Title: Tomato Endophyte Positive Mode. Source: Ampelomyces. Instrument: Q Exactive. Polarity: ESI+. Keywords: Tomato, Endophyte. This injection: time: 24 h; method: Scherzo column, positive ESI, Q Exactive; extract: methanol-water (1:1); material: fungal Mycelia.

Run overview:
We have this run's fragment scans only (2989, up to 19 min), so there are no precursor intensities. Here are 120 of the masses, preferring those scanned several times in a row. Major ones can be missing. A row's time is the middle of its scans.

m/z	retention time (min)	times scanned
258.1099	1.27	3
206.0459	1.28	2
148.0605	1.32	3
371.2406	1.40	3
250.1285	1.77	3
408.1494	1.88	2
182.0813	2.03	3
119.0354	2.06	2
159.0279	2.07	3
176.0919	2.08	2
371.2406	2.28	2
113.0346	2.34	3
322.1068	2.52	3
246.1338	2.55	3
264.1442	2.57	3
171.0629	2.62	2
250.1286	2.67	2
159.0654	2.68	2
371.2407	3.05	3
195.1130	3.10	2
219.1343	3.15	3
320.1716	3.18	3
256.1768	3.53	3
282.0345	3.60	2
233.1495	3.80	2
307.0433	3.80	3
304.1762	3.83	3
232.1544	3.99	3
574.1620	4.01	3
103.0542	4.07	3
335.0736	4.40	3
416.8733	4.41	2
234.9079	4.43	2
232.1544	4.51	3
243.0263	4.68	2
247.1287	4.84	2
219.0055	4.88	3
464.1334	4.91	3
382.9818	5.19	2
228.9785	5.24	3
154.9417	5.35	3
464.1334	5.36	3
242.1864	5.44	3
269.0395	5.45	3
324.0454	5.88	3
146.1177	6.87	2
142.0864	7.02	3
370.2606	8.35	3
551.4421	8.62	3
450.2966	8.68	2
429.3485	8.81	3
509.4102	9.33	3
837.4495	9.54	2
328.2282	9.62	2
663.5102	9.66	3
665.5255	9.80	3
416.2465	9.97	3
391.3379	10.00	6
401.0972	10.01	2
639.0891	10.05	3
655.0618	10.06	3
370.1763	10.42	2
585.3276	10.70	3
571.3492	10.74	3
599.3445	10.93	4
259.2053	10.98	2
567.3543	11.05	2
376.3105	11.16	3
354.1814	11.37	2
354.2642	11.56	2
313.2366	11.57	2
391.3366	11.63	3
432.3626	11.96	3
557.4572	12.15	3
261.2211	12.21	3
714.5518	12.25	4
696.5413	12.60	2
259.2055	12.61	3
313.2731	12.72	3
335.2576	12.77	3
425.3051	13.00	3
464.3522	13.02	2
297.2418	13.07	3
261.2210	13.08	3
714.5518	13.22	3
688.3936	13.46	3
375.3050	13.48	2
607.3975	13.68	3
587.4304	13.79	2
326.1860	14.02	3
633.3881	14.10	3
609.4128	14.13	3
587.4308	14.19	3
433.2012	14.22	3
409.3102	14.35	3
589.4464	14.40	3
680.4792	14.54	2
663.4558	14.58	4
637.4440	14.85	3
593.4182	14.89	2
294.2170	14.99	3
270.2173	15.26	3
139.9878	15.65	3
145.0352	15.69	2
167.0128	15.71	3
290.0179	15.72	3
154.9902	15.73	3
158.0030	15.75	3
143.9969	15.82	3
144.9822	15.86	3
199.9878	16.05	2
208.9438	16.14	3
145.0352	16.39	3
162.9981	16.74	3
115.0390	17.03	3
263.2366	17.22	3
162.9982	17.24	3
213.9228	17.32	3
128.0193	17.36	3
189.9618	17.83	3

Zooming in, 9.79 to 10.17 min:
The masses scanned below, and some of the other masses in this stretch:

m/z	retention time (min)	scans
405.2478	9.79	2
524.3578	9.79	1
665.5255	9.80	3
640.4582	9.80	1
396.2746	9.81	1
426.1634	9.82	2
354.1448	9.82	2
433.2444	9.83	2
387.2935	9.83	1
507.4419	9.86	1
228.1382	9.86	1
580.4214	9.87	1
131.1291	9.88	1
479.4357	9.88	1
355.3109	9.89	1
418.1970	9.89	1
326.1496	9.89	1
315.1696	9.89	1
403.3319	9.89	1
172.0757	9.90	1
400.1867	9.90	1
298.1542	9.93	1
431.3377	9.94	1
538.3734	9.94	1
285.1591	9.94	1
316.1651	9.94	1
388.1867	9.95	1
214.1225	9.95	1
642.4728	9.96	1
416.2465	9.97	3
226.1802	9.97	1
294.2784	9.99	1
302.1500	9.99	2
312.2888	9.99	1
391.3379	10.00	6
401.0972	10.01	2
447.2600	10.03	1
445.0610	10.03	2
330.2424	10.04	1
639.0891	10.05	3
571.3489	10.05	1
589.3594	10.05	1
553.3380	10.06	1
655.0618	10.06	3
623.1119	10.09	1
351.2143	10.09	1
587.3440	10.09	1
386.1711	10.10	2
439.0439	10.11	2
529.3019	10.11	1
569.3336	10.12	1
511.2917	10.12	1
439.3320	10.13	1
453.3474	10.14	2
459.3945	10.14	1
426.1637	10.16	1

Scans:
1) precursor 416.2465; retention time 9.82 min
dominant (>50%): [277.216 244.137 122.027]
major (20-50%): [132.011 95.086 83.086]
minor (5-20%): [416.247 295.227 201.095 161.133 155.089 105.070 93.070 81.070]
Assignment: Likely formula C21H37NO5S ([M+H]+, ion C21H38NO5S+). Estimated probability 0.91.
Peak assignments: 81.070 = C6H9+; 83.086 = C6H11+; 93.070 = C7H9+; 95.086 = C7H11+; 105.070 = C8H9+; 122.027 = C3H8NO2S+; 132.011 = C4H6NO2S+; 155.089 = C9H15S+; 161.133 = C12H17+; 201.095 = C10H17O2S+; 244.137 = C12H22NO2S+; 277.216 = C18H29O2+; 295.227 = C18H31O3+; 416.247 = C21H38NO5S+ (precursor)

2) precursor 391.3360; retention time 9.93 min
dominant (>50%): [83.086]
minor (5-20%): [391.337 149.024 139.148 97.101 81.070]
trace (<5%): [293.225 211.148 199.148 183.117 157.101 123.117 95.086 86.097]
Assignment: Best ion formula, uncertain: C29H43+. Estimated probability 0.78.
Peak assignments: 81.070 = C6H9+; 83.086 = C6H11+; 95.086 = C7H11+; 97.101 = C7H13+; 139.148 = C10H19+; 211.148 = C16H19+; 391.337 = C29H43+ (precursor)

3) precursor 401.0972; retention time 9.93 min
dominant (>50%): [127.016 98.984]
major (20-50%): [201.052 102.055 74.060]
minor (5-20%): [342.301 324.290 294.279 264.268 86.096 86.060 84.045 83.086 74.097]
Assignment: Best ion formula, uncertain: C10H27O12P2+. A better scan would help confirm this. Estimated probability 0.79.
Peak assignments: 83.086 = C6H11+; 98.984 = H4O4P+; 127.016 = C2H8O4P+; 201.052 = C5H14O6P+
Ranked candidates for C5H13O6P [2M+H]+: 2,3-dihydroxypropyl ethyl hydrogen phosphate, CCOP(=O)(O)OCC(O)CO: 0.26; 1,3-dihydroxypropan-2-yl ethyl hydrogen phosphate, CCOP(=O)(O)OC(CO)CO: 0.14; not listed: 0.60

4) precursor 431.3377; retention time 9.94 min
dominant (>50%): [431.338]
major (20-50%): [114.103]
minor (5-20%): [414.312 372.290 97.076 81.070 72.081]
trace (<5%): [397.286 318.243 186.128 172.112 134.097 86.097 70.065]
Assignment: Best ion formula, uncertain: C25H43N4O2+. Estimated probability 0.88.
Peak assignments: 70.065 = C4H8N+; 72.081 = C4H10N+; 81.070 = C6H9+; 86.097 = C5H12N+; 97.076 = C5H9N2+; 114.103 = C5H12N3+; 134.097 = C9H12N+; 172.112 = C12H14N+; 186.128 = C13H16N+; 318.243 = C20H32NO2+; 372.290 = C24H38NO2+ (loss of CH5N3); 414.312 = C25H40N3O2+ (loss of NH3); 431.338 = C25H43N4O2+ (precursor)

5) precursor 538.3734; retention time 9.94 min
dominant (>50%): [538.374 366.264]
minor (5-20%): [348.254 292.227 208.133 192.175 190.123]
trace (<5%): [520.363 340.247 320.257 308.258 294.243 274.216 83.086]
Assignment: Best formula C30H51NO7 as [M+H]+; not identified further.
Peak assignments: 83.086 = C6H11+; 190.123 = C12H16NO+; 192.175 = C13H22N+; 208.133 = C12H18NO2+; 292.227 = C18H30NO2+; 348.254 = C21H34NO3+; 366.264 = C21H36NO4+; 538.374 = C30H52NO7+ (precursor)

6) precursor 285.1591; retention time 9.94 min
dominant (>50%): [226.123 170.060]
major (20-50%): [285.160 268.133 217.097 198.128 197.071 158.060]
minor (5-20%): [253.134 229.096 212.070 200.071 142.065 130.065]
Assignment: Best ion formula, uncertain: C17H21N2O2+. Estimated probability 0.69.
Peak assignments: 130.065 = C9H8N+; 142.065 = C10H8N+; 158.060 = C10H8NO+; 170.060 = C11H8NO+; 197.071 = C12H9N2O+ (loss of C5H12O); 198.128 = C14H16N+ (loss of C3H5NO2); 200.071 = C12H10NO2+ (loss of C5H11N); 212.070 = C13H10NO2+ (loss of C4H11N); 217.097 = C12H13N2O2+ (loss of C5H8); 226.123 = C15H16NO+ (loss of C2H5NO); 229.096 = C13H13N2O2+ (loss of C4H8); 253.134 = C16H17N2O+ (loss of CH4O); 268.133 = C17H18NO2+ (loss of NH3); 285.160 = C17H21N2O2+ (precursor)

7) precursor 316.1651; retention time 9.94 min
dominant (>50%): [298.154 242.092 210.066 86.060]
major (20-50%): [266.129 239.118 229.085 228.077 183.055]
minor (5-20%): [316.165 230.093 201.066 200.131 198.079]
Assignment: Probably not a sample metabolite as such: calcium adduct ion, CaC11H29N2O4Na+. Estimated probability 0.62.

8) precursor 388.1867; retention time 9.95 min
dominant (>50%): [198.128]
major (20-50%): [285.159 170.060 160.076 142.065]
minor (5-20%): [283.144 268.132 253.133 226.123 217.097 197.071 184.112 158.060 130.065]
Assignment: Likely formula C20H25N3O5 ([M+H]+, ion C20H26N3O5+). Estimated probability 0.77.
Peak assignments: 130.065 = C9H8N+; 142.065 = C10H8N+; 158.060 = C10H8NO+; 160.076 = C10H10NO+; 170.060 = C11H8NO+; 184.112 = C13H14N+; 197.071 = C12H9N2O+; 198.128 = C14H16N+; 217.097 = C12H13N2O2+; 226.123 = C15H16NO+; 253.133 = C16H17N2O+; 283.144 = C17H19N2O2+; 285.159 = C17H21N2O2+
Ranked candidates for C20H25N3O5 [M+H]+: CNC(=O)C(N(C(=O)CC(O)C(=O)NO)C1C#Cc2ccc1cc2)C(C)(C)C: 0.22; not listed: 0.78

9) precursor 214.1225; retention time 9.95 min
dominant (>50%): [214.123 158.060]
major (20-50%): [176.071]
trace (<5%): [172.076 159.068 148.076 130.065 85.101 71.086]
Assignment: The ion is C14H16NO+. Estimated probability 1.00.
Peak assignments: 130.065 = C9H8N+ (loss of C5H8O); 158.060 = C10H8NO+ (loss of C4H8); 172.076 = C11H10NO+ (loss of C3H6); 214.123 = C14H16NO+ (precursor)

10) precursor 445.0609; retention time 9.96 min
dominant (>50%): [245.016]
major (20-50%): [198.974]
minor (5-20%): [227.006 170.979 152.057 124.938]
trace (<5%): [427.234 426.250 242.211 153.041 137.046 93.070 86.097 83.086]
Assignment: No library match. Tentative formulas, best first: C12H22N4O8PS2+, score 0.10.

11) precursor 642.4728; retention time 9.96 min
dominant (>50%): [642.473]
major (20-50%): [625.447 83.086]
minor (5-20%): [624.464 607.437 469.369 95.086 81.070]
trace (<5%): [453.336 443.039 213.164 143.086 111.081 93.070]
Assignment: The ion is best explained as C39H64NO6+.
Peak assignments: 81.070 = C6H9+; 83.086 = C6H11+; 93.070 = C7H9+; 95.086 = C7H11+; 111.081 = C7H11O+; 143.086 = C11H11+; 213.164 = C16H21+; 453.336 = C30H45O3+; 469.369 = C31H49O3+; 607.437 = C39H59O5+ (loss of H2O + NH3); 624.464 = C39H62NO5+ (loss of H2O); 625.447 = C39H61O6+ (loss of NH3); 642.473 = C39H64NO6+ (precursor)

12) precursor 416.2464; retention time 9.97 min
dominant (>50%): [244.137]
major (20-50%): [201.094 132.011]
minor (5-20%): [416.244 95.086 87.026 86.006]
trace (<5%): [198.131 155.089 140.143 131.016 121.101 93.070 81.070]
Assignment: Likely formula C21H37NO5S ([M+H]+, ion C21H38NO5S+). A better scan would help confirm this. Estimated probability 0.81.
Peak assignments: 86.006 = C3H4NS+; 87.026 = C4H7S+; 95.086 = C7H11+; 132.011 = C4H6NO2S+; 140.143 = C9H18N+; 198.131 = C11H20NS+; 201.094 = C10H17O2S+; 244.137 = C12H22NO2S+; 416.244 = C21H38NO5S+ (precursor)

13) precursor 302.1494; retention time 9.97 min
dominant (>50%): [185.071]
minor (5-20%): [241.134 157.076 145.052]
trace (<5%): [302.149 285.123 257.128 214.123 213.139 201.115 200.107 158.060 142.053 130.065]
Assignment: Probably not a sample metabolite as such: calcium adduct ion, CaC10H27N2O4Na+. Estimated probability 0.52.

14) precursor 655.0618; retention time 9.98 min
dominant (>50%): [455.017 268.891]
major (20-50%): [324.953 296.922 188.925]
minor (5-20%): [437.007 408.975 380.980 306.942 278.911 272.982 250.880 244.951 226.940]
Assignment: Likely inorganic or metal-containing ion. Estimated probability 0.80.

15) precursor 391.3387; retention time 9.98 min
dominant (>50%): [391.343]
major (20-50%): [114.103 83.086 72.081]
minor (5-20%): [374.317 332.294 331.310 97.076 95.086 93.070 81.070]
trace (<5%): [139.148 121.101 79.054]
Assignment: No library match. Formula: undetermined. Fragments with one fitting formula: 139.148 C10H19+, 121.101 C9H13+, 114.103 C5H12N3+, 97.076 C5H9N2+, 95.086 C7H11+, 93.070 C7H9+, 83.086 C6H11+, 81.070 C6H9+, 79.054 C6H7+, 72.081 C4H10N+.

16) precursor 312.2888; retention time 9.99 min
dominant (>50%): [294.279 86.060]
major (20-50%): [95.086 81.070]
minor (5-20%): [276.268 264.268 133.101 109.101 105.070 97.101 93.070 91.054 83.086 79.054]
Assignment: A weak lead: SPB 19:2;O2, C19H37NO2, [M+H]+. Estimated probability 0.86.
Peak assignments: 79.054 = C6H7+; 81.070 = C6H9+; 83.086 = C6H11+; 86.060 = C4H8NO+; 91.054 = C7H7+; 93.070 = C7H9+; 95.086 = C7H11+; 97.101 = C7H13+; 105.070 = C8H9+; 109.101 = C8H13+; 133.101 = C10H13+; 264.268 = C18H34N+ (loss of CH4O2); 276.268 = C19H34N+ (loss of 2 H2O); 294.279 = C19H36NO+ (loss of H2O)

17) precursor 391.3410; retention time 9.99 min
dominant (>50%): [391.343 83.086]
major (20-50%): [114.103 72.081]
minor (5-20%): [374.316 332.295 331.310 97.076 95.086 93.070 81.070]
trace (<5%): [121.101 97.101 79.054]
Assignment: Best ion formula, uncertain: C23H43N4O+. Estimated probability 0.76.
Peak assignments: 72.081 = C4H10N+; 79.054 = C6H7+; 81.070 = C6H9+; 83.086 = C6H11+; 93.070 = C7H9+; 95.086 = C7H11+; 97.076 = C5H9N2+; 97.101 = C7H13+; 114.103 = C5H12N3+; 121.101 = C9H13+; 331.310 = C22H39N2+ (loss of CH4N2O); 332.295 = C22H38NO+ (loss of CH5N3); 374.316 = C23H40N3O+ (loss of NH3); 391.343 = C23H43N4O+ (precursor)

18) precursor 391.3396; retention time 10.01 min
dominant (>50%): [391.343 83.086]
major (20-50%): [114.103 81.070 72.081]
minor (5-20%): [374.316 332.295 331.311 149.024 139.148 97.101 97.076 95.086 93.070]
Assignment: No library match. Formula: undetermined. Fragments with one fitting formula: 139.148 C10H19+, 114.103 C5H12N3+, 97.101 C7H13+, 97.076 C5H9N2+, 95.086 C7H11+, 93.070 C7H9+, 83.086 C6H11+, 81.070 C6H9+, 72.081 C4H10N+.

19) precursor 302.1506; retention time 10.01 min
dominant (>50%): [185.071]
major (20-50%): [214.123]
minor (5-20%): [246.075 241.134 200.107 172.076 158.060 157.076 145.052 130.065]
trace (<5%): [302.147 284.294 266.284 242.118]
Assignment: Probably not a sample metabolite as such: calcium adduct ion, CaC10H27N2O4Na+. Estimated probability 0.52.

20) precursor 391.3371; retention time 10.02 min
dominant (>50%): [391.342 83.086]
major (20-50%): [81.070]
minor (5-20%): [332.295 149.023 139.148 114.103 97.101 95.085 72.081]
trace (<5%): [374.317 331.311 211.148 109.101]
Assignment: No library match. Formula: undetermined. Fragments with one fitting formula: 139.148 C10H19+, 114.103 C5H12N3+, 97.101 C7H13+, 95.085 C7H11+, 83.086 C6H11+, 81.070 C6H9+, 72.081 C4H10N+.

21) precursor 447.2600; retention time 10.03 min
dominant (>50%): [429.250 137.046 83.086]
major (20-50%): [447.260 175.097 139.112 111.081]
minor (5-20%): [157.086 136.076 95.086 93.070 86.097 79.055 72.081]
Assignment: Best ion formula, uncertain: C23H35N4O5+. Estimated probability 0.55.
Peak assignments: 72.081 = C4H10N+; 79.055 = C6H7+; 83.086 = C6H11+; 86.097 = C5H12N+; 93.070 = C7H9+; 95.086 = C7H11+; 111.081 = C7H11O+; 136.076 = C8H10NO+; 137.046 = C5H5N4O+; 139.112 = C9H15O+; 157.086 = C8H13O3+; 175.097 = C8H15O4+; 429.250 = C23H33N4O4+ (loss of H2O); 447.260 = C23H35N4O5+ (precursor)

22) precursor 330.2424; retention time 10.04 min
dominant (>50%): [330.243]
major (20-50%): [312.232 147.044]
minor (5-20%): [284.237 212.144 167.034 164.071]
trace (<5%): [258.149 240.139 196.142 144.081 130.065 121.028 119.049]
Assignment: Likely formula C21H31NO2 ([M+H]+, ion C21H32NO2+). Estimated probability 0.73.
Peak assignments: 119.049 = C8H7O+; 121.028 = C7H5O2+; 130.065 = C9H8N+; 144.081 = C10H10N+; 147.044 = C9H7O2+; 164.071 = C9H10NO2+; 212.144 = C15H18N+; 258.149 = C16H20NO2+ (loss of C5H12); 284.237 = C20H30N+ (loss of CH2O2); 312.232 = C21H30NO+ (loss of H2O); 330.243 = C21H32NO2+ (precursor)

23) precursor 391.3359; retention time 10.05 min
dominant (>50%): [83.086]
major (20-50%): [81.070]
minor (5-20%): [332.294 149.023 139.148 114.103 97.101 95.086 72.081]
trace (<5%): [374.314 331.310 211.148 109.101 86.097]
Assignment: Best ion formula, uncertain: C29H43+. Estimated probability 0.78.
Peak assignments: 81.070 = C6H9+; 83.086 = C6H11+; 95.086 = C7H11+; 97.101 = C7H13+; 139.148 = C10H19+; 211.148 = C16H19+

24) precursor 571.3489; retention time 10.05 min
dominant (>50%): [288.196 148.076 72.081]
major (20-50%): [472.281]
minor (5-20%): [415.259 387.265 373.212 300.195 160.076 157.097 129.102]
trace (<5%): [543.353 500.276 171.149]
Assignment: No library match. Tentative formulas, best first: C31H47N4O6+, score 0.13. Fragments with one fitting formula: 157.097 C7H13N2O2+, 129.102 C6H13N2O+, 72.081 C4H10N+.

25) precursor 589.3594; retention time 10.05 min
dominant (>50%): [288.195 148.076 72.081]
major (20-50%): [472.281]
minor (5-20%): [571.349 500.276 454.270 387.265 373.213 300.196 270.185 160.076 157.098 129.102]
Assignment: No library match. Tentative formulas, best first: C31H49N4O7+, score 0.38. Fragments with one fitting formula: 157.098 C7H13N2O2+, 129.102 C6H13N2O+, 72.081 C4H10N+.

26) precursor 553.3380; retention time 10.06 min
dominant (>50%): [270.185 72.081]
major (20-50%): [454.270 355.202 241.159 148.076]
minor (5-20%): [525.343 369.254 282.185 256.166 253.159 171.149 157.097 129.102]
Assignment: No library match. Tentative formulas, best first: C31H45N4O5+, score 0.08. Fragments with one fitting formula: 171.149 C9H19N2O+, 157.097 C7H13N2O2+, 129.102 C6H13N2O+, 72.081 C4H10N+.

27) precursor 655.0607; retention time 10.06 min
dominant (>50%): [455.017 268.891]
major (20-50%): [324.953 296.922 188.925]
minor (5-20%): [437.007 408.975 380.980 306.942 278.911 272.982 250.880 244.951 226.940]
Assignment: Likely inorganic or metal-containing ion. Estimated probability 0.80.

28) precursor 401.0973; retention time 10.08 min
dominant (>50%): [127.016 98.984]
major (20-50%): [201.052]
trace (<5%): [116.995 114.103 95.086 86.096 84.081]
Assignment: Best ion formula, uncertain: C10H27O12P2+. Estimated probability 0.81.
Peak assignments: 98.984 = H4O4P+; 127.016 = C2H8O4P+; 201.052 = C5H14O6P+

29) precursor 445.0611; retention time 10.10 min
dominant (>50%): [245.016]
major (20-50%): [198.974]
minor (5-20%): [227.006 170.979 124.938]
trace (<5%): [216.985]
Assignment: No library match. Formula: undetermined.

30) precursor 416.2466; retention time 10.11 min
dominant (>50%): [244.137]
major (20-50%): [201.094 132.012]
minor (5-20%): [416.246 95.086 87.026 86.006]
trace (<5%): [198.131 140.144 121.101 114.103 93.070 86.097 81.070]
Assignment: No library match. Tentative formulas, best first: C21H38NO5S+, score 0.86. Top candidate: [M+H]+ of C21H37NO5S. Under C21H38NO5S+: fragment formulas: 244.137 C12H22NO2S+, 201.094 C10H17O2S+, 198.131 C11H20NS+, 140.144 C9H18N+, 132.012 C4H6NO2S+, 95.086 C7H11+, 87.026 C4H7S+, 86.097 C5H12N+, 86.006 C3H4NS+.

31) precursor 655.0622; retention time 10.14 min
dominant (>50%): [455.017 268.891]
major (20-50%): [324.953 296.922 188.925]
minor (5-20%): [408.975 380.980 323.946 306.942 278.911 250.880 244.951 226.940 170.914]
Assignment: Likely inorganic or metal-containing ion. Estimated probability 0.80.

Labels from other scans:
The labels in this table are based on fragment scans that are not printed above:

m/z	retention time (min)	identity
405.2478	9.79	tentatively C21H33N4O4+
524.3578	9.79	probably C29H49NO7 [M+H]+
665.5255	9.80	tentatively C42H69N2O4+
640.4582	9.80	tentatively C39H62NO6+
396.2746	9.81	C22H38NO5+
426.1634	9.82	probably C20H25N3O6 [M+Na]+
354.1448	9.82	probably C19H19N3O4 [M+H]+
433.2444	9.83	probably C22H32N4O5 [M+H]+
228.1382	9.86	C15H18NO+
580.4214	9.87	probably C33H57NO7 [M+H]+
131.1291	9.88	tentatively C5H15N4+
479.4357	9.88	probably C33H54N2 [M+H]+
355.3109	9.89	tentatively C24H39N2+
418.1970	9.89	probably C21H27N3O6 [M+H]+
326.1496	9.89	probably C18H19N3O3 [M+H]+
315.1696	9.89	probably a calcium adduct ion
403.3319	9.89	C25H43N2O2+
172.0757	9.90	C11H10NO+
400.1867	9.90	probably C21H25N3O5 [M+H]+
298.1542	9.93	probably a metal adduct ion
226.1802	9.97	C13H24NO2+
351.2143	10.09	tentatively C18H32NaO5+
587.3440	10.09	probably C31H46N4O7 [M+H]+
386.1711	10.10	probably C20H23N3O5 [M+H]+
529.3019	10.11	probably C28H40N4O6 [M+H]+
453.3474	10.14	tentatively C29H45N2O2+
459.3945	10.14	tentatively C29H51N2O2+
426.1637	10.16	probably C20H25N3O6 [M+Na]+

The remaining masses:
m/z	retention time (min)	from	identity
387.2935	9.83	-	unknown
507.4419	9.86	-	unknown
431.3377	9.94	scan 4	tentatively C25H43N4O2+
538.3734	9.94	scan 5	probably C30H51NO7 [M+H]+
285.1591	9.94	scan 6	tentatively C17H21N2O2+
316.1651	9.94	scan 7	probably a calcium adduct ion
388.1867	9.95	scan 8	probably C20H25N3O5 [M+H]+
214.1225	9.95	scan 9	C14H16NO+
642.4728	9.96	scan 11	C39H64NO6+
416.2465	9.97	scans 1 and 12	probably C21H37NO5S [M+H]+
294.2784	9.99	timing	probably [M+H-H2O]+ of the molecule that gives 312.2888 (tentatively SPB 19:2;O2)
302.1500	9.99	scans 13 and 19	probably a calcium adduct ion
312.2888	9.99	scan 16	tentatively SPB 19:2;O2, C19H37NO2 [M+H]+
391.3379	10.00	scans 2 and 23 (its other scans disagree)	tentatively C29H43+
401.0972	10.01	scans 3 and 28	tentatively C10H27O12P2+
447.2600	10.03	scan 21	tentatively C23H35N4O5+
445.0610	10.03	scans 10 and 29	unknown
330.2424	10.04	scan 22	probably C21H31NO2 [M+H]+
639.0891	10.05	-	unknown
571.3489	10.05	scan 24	unknown
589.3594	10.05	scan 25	unknown
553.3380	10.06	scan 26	unknown
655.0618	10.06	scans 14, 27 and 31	probably an inorganic or metal-containing ion
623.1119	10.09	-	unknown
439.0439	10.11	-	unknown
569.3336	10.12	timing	probably [M+H-H2O]+ of the molecule that gives 587.3440 (C31H46N4O7)
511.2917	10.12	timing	probably [M+H-H2O]+ of the molecule that gives 529.3019 (C28H40N4O6)
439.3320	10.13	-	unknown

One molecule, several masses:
- At 9.99 min, 2 masses probably come from one molecule, tentatively SPB 19:2;O2 (C19H37NO2): 312.2888 [M+H]+ and 294.2784 [M+H-H2O]+.
- At 10.09 min, 2 masses probably come from one molecule, C31H46N4O7: 587.3440 [M+H]+ and 569.3336 [M+H-H2O]+.
- At 10.11 min, 2 masses probably come from one molecule, C28H40N4O6: 529.3019 [M+H]+ and 511.2917 [M+H-H2O]+.